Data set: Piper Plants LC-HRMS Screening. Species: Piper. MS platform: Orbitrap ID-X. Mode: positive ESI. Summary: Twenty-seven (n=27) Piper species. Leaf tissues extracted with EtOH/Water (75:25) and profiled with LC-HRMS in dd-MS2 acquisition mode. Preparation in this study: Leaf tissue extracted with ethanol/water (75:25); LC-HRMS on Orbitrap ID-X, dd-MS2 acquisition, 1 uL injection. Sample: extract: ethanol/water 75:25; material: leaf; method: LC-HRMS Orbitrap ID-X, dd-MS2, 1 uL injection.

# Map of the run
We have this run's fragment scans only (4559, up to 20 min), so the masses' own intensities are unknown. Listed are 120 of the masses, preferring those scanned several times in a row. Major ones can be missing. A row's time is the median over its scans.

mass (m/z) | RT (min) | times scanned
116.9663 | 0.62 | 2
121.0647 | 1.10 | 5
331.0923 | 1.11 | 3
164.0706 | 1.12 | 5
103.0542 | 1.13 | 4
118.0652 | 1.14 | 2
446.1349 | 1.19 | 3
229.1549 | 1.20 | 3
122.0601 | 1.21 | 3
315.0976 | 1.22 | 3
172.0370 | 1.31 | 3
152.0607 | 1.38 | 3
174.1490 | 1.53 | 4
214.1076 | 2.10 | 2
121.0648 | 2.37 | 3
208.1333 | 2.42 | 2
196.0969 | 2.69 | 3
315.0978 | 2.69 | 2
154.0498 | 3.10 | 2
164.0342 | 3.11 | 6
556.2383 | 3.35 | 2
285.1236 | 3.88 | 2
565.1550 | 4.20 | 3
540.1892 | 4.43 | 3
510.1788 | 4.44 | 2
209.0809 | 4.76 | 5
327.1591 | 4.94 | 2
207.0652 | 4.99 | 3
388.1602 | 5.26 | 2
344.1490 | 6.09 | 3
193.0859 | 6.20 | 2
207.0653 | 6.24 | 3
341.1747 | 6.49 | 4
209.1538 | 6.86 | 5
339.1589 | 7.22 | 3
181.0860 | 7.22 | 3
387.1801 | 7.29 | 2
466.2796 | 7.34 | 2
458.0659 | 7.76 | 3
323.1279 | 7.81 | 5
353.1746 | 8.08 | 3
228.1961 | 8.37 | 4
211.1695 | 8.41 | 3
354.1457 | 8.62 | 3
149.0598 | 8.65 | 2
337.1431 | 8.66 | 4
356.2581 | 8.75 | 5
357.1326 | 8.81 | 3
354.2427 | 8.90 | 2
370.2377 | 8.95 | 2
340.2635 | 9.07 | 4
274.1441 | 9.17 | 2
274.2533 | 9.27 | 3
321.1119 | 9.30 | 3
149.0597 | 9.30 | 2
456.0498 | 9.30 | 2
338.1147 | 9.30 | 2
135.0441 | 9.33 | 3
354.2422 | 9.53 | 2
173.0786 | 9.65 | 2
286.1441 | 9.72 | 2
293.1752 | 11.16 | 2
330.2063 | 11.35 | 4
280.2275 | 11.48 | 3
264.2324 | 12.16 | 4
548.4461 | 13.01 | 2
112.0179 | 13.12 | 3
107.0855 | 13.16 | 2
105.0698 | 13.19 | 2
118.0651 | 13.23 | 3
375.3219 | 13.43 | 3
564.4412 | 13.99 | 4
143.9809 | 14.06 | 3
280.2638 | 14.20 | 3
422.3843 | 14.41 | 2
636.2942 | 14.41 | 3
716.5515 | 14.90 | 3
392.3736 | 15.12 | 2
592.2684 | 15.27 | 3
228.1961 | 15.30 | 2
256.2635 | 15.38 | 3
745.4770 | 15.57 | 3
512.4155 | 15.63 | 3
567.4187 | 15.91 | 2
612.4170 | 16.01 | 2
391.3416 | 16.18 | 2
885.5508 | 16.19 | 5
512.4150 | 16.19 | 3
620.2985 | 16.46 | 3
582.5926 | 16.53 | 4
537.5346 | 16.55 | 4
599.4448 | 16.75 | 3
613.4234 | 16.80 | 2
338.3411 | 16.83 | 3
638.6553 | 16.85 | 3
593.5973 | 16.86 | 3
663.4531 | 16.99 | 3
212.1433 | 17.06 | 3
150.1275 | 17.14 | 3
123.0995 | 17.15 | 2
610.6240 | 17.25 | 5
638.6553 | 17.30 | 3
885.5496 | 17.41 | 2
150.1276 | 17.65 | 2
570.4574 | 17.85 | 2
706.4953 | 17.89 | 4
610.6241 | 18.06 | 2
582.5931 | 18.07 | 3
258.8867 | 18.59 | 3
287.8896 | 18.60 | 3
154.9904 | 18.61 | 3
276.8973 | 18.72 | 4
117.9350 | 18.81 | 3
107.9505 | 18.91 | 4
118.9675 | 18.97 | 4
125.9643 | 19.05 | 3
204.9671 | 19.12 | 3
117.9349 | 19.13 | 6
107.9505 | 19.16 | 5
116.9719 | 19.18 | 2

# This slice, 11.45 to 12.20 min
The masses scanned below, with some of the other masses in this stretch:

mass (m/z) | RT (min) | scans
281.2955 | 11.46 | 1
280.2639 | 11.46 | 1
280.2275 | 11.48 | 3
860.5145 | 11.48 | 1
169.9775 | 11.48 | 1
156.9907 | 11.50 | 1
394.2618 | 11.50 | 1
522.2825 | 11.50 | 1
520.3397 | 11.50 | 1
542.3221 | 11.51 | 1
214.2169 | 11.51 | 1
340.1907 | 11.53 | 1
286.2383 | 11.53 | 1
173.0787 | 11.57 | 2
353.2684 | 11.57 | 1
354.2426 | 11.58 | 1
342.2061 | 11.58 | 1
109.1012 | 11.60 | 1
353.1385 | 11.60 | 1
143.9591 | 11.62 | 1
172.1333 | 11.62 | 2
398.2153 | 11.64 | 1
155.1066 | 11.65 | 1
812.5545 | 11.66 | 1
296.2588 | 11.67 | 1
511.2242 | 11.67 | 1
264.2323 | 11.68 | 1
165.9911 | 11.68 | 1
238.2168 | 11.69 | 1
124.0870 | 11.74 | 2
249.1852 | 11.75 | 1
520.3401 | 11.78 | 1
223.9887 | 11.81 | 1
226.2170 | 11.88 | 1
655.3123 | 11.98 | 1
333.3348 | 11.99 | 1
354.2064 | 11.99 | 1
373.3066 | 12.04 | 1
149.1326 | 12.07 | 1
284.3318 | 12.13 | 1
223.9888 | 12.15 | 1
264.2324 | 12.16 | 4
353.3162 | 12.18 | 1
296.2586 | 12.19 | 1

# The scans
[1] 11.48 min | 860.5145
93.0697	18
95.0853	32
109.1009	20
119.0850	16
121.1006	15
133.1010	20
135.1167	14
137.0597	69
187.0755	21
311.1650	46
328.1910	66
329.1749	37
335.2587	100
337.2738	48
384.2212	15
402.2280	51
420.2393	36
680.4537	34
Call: Low-mass fragments fit 137.0597 C8H9O2+, 133.1010 C10H13+, 109.1009 C8H13+, 95.0853 C7H11+, 93.0697 C7H9+. Formula: undetermined. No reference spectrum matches.

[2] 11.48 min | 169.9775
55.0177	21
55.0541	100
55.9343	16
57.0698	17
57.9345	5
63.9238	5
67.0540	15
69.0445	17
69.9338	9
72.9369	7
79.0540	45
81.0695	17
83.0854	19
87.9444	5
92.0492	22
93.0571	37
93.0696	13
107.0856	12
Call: Formula: undetermined. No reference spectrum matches.

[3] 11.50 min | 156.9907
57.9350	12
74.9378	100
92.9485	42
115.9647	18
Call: Likely inorganic or metal-containing ion. Confidence 0.80.

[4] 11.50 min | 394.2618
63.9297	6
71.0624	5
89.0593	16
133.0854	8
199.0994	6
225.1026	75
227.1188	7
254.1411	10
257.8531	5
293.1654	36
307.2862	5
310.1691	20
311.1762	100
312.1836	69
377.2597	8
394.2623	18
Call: Low-mass fragments fit 133.0854 C6H13O3+, 89.0593 C4H9O2+. Ranked ion formulas (unconfirmed): C19H40NO5S+ 0.41; C21H37N3O2P+ 0.10. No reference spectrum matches.

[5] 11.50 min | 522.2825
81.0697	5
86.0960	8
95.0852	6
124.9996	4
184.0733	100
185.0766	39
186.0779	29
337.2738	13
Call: Likely the lipid LPS 18:2 (C24H44NO9P, [M+H]+). A better scan would help confirm this. Confidence 0.78.

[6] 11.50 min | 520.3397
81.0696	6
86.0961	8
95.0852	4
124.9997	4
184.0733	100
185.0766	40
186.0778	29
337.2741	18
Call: Assigned product ions: 337.2741 C21H37O3+, 184.0733 C5H15NO4P+, 86.0961 C5H12N+, 81.0696 C6H9+. Likely the lipid LPC 18:2 (C26H50NO7P, [M+H]+). Confidence 0.80.

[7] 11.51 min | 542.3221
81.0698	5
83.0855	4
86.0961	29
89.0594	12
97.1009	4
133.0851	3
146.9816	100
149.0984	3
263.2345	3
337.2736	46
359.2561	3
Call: Appears at about the same time as scan 6, and together they fit one molecule, C26H50NO7P, as [M+H]+ there and [M+Na]+ here. Likely the lipid LPC 18:2 (C26H50NO7P, [M+Na]+). This ion alone may not settle the call. Confidence 0.78.

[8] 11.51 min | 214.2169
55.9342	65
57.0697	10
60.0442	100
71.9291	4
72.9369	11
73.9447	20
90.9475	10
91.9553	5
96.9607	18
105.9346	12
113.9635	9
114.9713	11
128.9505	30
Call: Likely inorganic or metal-containing ion. Confidence 0.80.

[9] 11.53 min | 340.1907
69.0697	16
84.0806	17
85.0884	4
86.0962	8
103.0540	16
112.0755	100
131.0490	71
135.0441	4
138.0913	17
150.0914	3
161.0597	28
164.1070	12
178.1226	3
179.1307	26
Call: Fragments: 131.0490 C9H7O+, 112.0755 C6H10NO+. Ion formula C21H26NO3+; adduct and structure open. Confidence 0.99. Likely class: Benzodioxoles.

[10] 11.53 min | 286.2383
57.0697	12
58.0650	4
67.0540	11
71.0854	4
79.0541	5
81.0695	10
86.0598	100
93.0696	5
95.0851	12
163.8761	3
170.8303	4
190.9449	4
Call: Assigned ions: 95.0851 C7H11+, 93.0696 C7H9+, 86.0598 C4H8NO+, 81.0695 C6H9+, 67.0540 C5H7+, 57.0697 C4H9+. C16H32NO3+; most likely C16H31NO3 as [M+H]+. No structure assigned. Confidence 0.99.

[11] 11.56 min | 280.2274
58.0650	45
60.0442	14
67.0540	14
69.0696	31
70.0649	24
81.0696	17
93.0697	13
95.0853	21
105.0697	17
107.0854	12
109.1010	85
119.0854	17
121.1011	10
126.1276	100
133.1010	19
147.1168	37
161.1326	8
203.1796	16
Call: Assigned ions: 147.1168 C11H15+, 126.1276 C8H16N+, 109.1010 C8H13+, 70.0649 C4H8N+, 69.0696 C5H9+, 58.0650 C3H8N+. Tentative composition C17H30NO2+. Confidence 0.78.

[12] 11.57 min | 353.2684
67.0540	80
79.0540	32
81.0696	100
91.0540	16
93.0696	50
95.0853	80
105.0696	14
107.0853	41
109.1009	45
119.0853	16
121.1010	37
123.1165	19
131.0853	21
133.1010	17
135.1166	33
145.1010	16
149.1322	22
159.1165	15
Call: Peaks explained: 95.0853 C7H11+, 81.0696 C6H9+. [M+H]+ of MG 18:3, C21H36O4. Confidence 0.93.

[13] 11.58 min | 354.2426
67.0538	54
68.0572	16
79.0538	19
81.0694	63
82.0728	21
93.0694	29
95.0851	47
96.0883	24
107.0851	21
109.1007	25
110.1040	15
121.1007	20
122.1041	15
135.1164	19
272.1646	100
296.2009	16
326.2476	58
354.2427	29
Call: Assigned ions: 326.2476 C22H32NO+, 272.1646 C17H22NO2+, 81.0694 C6H9+. Tentative composition C23H32NO2+. Confidence 0.70.

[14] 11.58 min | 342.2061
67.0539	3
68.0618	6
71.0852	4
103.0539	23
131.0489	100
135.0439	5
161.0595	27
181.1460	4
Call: Fragment formulas: 161.0595 C10H9O2+, 131.0489 C9H7O+, 103.0539 C8H7+. Ion formula C21H28NO3+; adduct and structure open. Confidence 1.00.

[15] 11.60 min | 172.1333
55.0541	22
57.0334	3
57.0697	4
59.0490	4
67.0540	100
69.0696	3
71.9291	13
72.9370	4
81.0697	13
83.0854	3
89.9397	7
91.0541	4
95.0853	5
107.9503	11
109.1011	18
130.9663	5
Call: Peaks explained: 109.1011 C8H13+, 95.0853 C7H11+, 91.0541 C7H7+, 81.0697 C6H9+, 67.0540 C5H7+, 55.0541 C4H7+. Ion formula C9H18NO2+; adduct and structure open. Possibly formed in the source. Confidence 0.99.

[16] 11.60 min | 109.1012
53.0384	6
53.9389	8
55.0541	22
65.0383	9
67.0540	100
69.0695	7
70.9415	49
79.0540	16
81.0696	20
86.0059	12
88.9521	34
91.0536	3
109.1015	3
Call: Fragment formulas: 81.0696 C6H9+, 79.0540 C6H7+, 69.0695 C5H9+, 67.0540 C5H7+, 65.0383 C5H5+, 55.0541 C4H7+. Ion formula C8H13+; adduct and structure open. Confidence 1.00.

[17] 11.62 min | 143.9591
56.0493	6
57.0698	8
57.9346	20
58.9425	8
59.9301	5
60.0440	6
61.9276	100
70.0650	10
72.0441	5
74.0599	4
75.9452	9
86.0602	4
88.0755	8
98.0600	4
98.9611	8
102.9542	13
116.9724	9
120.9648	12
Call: Likely inorganic or metal-containing ion. Confidence 0.80.

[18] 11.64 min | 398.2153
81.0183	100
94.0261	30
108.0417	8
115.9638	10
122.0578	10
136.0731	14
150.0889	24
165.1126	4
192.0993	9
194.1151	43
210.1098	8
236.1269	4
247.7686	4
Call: Ranked ion formulas (unconfirmed): C18H33NNaO7+ 0.51. If right, neutral C18H33NO7, [M+Na]+. Assuming C18H33NNaO7+: fragment formulas: 194.1151 C9H17NNaO2+, 150.0889 C7H13NNaO+, 94.0261 C3H5NNaO+. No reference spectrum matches.

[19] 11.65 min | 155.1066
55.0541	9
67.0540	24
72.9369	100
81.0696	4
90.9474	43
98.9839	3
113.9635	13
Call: Assigned ions: 67.0540 C5H7+, 55.0541 C4H7+. C9H15O2+; most likely C9H14O2 as [M+H]+. No structure assigned. Much of the strong signal is not assigned to this ion.

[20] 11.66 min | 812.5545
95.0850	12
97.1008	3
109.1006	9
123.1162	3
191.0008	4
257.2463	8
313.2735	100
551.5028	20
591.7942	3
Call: Assigned ions: 551.5028 C35H67O4+, 313.2735 C19H37O3+, 257.2463 C16H33O2+, 191.0008 C6H7O5S+, 109.1006 C8H13+, 95.0850 C7H11+. Level 3: SQDG 16:0_16:0 | C41H78O12S | [M+NH4]+.

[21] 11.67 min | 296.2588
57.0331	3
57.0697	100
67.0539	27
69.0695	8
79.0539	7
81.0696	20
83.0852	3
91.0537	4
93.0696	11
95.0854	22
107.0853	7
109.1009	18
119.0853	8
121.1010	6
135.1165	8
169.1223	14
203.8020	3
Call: Assigned product ions: 95.0854 C7H11+, 67.0539 C5H7+, 57.0697 C4H9+. Ion formula C18H34NO2+; adduct and structure open. Confidence 0.99.

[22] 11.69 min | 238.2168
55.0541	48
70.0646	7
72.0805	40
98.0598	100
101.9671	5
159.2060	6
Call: Ion formula C15H28NO+; adduct and structure open. Confidence 0.97.

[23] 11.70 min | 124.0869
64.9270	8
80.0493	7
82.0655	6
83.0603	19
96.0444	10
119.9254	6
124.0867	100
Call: Fragment formulas: 83.0603 C4H7N2+, 80.0493 C5H6N+. Ion formula C6H10N3+; adduct and structure open. Confidence 0.99.

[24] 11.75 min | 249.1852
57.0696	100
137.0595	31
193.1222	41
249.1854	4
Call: Fragment formulas: 193.1222 C12H17O2+, 137.0595 C8H9O2+, 57.0696 C4H9+. Ion formula C16H25O2+; adduct and structure open. Confidence 1.00.

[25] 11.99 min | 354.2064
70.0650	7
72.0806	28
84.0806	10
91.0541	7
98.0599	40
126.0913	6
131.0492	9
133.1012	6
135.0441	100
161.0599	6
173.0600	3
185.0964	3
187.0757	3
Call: Assigned product ions: 135.0441 C8H7O2+, 98.0599 C5H8NO+, 84.0806 C5H10N+, 72.0806 C4H10N+. Ion formula C22H28NO3+; adduct and structure open. Confidence 1.00. Likely class: Benzodioxoles.

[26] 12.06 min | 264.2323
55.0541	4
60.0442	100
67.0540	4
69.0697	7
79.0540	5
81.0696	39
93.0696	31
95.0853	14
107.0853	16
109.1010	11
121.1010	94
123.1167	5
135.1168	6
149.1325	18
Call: Assigned product ions: 121.1010 C9H13+, 93.0696 C7H9+, 81.0696 C6H9+, 60.0442 C2H6NO+. Ion formula C17H30NO+; adduct and structure open. Confidence 1.00. Likely class: Prenol lipids.

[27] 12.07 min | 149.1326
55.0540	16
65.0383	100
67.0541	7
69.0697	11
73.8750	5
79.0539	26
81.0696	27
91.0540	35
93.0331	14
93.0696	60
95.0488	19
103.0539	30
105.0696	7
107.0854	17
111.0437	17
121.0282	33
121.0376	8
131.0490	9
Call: Assigned ions: 93.0696 C7H9+, 91.0540 C7H7+, 65.0383 C5H5+. Ion formula C11H17+; adduct and structure open. Confidence 1.00.

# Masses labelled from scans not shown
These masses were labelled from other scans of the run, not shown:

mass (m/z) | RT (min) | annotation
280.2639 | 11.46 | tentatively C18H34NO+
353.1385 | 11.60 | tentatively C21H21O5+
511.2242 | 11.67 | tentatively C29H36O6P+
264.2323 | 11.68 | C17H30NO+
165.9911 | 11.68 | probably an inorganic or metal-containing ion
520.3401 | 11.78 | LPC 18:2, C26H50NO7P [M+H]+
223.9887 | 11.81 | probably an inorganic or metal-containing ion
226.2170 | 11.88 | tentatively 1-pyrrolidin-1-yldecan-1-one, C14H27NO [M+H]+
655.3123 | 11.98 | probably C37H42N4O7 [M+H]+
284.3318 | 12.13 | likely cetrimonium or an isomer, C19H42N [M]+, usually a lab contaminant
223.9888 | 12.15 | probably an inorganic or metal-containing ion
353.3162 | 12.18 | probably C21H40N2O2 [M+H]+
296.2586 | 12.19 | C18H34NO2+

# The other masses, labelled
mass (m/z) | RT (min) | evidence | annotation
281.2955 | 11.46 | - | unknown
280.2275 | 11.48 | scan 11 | tentatively C17H30NO2+
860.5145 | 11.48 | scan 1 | unknown
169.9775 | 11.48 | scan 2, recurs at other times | unknown (perhaps background, or a peak's tail)
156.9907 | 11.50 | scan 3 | probably an inorganic or metal-containing ion
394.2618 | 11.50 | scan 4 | unknown
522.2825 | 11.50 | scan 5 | likely LPS 18:2, C24H44NO9P [M+H]+
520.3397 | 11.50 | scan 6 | likely LPC 18:2, C26H50NO7P [M+H]+
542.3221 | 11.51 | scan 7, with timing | probably [M+Na]+ of the molecule that gives 520.3397 (likely LPC 18:2)
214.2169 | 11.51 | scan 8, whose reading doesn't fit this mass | unknown
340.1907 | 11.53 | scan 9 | C21H26NO3+
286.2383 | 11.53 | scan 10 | probably C16H31NO3 [M+H]+
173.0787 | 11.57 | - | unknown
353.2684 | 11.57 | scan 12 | MG 18:3, C21H36O4 [M+H]+
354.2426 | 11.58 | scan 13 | tentatively C23H32NO2+
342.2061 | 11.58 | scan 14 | C21H28NO3+
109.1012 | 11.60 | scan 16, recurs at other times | C8H13+ (perhaps background, or a peak's tail)
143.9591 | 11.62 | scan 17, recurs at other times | probably an inorganic or metal-containing ion (perhaps background, or a peak's tail)
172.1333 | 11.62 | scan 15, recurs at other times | C9H18NO2+ (perhaps background, or a peak's tail)
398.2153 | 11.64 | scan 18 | unknown
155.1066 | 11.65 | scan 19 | probably C9H14O2 [M+H]+ (the spectrum may be mixed)
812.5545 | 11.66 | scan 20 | SQDG 16:0_16:0, C41H78O12S [M+NH4]+
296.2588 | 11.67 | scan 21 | C18H34NO2+
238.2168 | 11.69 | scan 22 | C15H28NO+
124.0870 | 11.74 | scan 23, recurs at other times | C6H10N3+ (perhaps background, or a peak's tail)
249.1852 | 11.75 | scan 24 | C16H25O2+
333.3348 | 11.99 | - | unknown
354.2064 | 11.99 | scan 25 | C22H28NO3+
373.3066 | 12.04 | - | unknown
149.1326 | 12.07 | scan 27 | C11H17+
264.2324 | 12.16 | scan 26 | C17H30NO+

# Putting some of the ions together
- At 11.50 min, 2 masses probably come from one molecule, likely LPC 18:2 (C26H50NO7P): 520.3397 [M+H]+ and 542.3221 [M+Na]+.